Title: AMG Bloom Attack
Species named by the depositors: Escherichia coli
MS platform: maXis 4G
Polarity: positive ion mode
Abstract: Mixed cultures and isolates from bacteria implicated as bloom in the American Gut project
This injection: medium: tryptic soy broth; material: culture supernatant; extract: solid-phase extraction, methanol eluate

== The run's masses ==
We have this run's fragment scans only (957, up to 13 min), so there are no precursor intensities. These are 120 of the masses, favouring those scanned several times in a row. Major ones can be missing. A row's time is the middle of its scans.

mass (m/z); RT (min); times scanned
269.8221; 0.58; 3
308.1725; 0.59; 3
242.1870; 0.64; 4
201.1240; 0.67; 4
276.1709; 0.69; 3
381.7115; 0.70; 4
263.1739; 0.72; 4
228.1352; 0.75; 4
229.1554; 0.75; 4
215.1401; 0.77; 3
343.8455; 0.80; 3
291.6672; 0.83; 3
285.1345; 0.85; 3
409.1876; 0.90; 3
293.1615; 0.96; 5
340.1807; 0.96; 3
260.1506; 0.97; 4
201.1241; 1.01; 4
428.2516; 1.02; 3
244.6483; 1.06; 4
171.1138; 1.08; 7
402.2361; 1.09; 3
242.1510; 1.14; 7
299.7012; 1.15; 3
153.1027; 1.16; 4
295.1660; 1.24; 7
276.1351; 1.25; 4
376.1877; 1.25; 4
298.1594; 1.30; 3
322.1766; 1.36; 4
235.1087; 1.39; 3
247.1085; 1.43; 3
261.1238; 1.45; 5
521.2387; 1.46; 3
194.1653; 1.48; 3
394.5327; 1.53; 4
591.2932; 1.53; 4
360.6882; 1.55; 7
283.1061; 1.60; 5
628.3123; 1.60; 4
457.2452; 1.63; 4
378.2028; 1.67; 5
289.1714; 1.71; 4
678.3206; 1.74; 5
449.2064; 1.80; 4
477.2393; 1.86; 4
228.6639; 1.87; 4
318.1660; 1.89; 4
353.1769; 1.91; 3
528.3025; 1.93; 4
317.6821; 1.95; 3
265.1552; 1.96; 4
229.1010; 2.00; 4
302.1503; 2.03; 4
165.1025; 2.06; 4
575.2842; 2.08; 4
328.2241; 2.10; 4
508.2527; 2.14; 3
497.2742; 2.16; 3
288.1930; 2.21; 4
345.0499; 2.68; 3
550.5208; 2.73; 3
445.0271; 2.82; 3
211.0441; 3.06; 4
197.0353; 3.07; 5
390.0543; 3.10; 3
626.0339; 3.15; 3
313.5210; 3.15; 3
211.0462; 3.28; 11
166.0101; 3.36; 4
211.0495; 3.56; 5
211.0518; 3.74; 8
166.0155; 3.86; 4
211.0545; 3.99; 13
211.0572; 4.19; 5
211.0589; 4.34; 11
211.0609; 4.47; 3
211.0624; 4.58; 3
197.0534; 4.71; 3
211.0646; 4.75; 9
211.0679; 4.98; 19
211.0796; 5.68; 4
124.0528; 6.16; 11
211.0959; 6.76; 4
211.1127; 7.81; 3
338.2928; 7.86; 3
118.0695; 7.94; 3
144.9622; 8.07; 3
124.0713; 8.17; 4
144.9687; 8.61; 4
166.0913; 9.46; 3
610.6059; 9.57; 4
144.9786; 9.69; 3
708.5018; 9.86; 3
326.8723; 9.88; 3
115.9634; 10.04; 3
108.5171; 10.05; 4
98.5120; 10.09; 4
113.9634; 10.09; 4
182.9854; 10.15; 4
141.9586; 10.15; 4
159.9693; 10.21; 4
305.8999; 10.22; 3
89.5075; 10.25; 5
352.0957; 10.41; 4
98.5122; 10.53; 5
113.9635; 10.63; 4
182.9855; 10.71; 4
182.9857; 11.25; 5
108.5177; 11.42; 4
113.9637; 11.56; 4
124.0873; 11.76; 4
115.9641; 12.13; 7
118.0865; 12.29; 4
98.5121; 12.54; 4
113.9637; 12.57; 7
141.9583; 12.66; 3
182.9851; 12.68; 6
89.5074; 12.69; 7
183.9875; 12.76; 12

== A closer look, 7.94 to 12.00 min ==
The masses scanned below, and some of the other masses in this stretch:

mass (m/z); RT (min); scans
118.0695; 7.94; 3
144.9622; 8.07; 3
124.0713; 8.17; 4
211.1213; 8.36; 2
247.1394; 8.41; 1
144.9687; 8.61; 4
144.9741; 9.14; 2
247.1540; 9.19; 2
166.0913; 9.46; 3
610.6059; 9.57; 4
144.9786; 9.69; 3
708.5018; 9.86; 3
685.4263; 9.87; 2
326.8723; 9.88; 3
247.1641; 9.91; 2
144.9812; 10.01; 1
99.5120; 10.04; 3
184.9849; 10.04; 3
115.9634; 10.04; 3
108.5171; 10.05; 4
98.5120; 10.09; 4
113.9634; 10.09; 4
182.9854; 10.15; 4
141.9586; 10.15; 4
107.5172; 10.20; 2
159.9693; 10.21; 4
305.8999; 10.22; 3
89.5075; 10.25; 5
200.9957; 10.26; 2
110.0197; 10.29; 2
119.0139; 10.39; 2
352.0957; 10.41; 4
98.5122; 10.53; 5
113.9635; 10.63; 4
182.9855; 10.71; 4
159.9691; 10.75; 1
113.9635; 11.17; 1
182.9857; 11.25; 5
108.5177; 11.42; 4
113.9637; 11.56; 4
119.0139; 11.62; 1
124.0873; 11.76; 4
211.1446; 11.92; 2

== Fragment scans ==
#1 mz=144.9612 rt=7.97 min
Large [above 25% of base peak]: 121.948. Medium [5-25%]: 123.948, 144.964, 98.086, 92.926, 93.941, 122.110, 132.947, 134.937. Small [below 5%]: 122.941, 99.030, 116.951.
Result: Likely inorganic or metal-containing ion. This scan alone may not settle the call. Estimated probability 0.75.

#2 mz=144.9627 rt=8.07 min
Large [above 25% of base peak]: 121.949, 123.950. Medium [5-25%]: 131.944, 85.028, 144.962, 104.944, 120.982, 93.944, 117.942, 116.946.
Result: Likely inorganic or metal-containing ion. Estimated probability 0.80.

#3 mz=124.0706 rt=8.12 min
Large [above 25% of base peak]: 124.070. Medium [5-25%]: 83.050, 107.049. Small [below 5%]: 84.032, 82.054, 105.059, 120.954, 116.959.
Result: Tentative composition C2H10N3O3+. This scan alone may not settle the call.

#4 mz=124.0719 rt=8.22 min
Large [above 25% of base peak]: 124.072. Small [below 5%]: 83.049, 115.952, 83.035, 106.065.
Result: Tentative composition C2H10N3O3+. This scan alone may not settle the call.

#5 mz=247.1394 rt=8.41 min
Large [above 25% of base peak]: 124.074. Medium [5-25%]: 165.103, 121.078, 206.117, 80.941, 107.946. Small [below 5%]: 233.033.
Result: Tentative composition C12H20N2NaO2+. This ion alone may not settle the call. Estimated probability 0.63.
Annotated peaks: 165.103 C9H13N2O+ loss of C3H7NaO

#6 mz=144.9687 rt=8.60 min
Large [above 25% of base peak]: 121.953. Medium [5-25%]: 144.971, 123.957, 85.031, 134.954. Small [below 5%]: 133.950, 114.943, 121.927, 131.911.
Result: Likely inorganic or metal-containing ion. Estimated probability 0.80.

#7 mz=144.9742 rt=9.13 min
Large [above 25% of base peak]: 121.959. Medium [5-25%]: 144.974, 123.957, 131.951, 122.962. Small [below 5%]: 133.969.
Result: Likely inorganic or metal-containing ion. Estimated probability 0.80.

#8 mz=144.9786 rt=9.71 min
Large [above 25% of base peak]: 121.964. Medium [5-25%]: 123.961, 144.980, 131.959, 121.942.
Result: Likely inorganic or metal-containing ion. Estimated probability 0.80.

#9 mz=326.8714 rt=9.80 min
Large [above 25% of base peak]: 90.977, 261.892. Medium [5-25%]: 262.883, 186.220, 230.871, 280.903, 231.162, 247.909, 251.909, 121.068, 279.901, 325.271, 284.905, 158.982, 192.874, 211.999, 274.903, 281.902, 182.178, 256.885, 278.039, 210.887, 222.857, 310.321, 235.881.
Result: Likely inorganic or metal-containing ion. This scan alone may not settle the call. Estimated probability 0.77.

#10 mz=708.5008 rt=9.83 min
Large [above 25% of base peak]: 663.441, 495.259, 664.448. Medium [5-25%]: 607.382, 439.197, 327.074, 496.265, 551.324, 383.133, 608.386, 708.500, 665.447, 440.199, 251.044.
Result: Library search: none. Tentative formulas, best first: C40H70NO9+, score 0.10. Precursor loses C2H7N to 663.441.

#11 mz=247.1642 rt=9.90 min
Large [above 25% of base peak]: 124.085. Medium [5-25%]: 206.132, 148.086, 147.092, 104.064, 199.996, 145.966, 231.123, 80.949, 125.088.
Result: Tentative composition C12H19N6+. This scan alone may not settle the call. Estimated probability 0.86.
Annotated peaks: 124.085 C6H10N3+ | 147.092 C9H11N2+ | 148.086 C8H10N3+ loss of C4H9N3

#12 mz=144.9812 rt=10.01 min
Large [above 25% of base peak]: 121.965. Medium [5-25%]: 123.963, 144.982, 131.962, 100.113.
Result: Likely inorganic or metal-containing ion. Estimated probability 0.80.

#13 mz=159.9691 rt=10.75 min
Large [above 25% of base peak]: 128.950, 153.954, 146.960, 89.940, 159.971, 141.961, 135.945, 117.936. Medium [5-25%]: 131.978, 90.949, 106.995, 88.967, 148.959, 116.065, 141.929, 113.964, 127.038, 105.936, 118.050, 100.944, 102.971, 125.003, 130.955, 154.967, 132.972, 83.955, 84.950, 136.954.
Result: Likely inorganic or metal-containing ion. Estimated probability 0.80.

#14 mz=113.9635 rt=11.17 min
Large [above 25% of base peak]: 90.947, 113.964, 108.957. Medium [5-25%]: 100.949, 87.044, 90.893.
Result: Likely iron adduct ion: FeC2H4NO+. This scan alone may not settle the call. Estimated probability 0.95.

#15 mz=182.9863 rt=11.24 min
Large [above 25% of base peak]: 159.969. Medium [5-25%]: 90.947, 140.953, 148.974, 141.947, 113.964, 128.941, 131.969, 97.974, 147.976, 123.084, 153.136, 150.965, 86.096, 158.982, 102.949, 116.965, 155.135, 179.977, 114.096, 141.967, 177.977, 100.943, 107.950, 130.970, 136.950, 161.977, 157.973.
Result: Tentative composition C9H4NaOS+. This scan alone may not settle the call. Some main peaks are unassigned, so the spectrum may be mixed.

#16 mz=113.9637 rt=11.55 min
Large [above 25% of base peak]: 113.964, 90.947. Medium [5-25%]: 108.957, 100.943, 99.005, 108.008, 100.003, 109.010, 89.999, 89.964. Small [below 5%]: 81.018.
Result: Likely inorganic or metal-containing ion. Estimated probability 0.80.

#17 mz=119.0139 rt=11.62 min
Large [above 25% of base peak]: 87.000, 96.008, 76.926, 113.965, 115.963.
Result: Likely inorganic or metal-containing ion. This scan alone may not settle the call. Estimated probability 0.77.

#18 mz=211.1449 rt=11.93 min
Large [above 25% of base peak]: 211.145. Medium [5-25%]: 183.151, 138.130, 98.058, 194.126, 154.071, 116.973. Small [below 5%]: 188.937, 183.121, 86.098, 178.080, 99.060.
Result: Tentatively Cyclo(proline-leucine), CC(C)CC1NC(=O)C2CCCN2C1=O or a related isomer (C11H18N2O2, [M+H]+).

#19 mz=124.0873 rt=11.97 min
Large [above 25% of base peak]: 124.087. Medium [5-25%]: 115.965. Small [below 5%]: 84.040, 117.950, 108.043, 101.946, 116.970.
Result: Tentative composition C6H10N3+. This scan alone may not settle the call.

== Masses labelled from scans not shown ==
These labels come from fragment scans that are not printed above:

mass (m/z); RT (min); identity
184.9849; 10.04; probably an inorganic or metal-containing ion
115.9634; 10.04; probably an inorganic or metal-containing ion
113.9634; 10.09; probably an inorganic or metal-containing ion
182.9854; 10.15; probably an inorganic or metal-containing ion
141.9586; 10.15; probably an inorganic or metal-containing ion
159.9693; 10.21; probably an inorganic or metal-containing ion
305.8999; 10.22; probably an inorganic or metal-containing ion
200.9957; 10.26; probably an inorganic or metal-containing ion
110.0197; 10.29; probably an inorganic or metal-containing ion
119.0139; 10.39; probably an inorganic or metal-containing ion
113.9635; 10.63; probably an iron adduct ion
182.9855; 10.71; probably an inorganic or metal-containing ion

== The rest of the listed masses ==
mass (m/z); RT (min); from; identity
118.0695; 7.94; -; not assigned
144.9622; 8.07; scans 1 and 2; probably an inorganic or metal-containing ion
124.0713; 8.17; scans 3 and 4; tentatively C2H10N3O3+
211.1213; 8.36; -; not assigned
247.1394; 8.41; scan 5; tentatively C12H20N2NaO2+
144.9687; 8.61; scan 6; probably an inorganic or metal-containing ion
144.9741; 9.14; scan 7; probably an inorganic or metal-containing ion
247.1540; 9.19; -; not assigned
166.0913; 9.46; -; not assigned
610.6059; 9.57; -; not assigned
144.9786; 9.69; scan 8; probably an inorganic or metal-containing ion
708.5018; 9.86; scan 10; not assigned
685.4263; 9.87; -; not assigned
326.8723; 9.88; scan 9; probably an inorganic or metal-containing ion
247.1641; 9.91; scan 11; tentatively C12H19N6+
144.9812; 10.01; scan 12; probably an inorganic or metal-containing ion
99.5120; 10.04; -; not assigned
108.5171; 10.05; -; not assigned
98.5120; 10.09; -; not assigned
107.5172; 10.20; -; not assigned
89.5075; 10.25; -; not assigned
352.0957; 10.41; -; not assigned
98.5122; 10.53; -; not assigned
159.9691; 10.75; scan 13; probably an inorganic or metal-containing ion
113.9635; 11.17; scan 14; probably an iron adduct ion
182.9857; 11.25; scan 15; tentatively C9H4NaOS+ (the spectrum may be mixed)
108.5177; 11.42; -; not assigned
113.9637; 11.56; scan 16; probably an inorganic or metal-containing ion
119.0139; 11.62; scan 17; probably an inorganic or metal-containing ion
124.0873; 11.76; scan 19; tentatively C6H10N3+
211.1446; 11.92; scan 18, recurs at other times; tentatively Cyclo(proline-leucine) or an isomer, C11H18N2O2 [M+H]+ (perhaps background, or a peak's tail)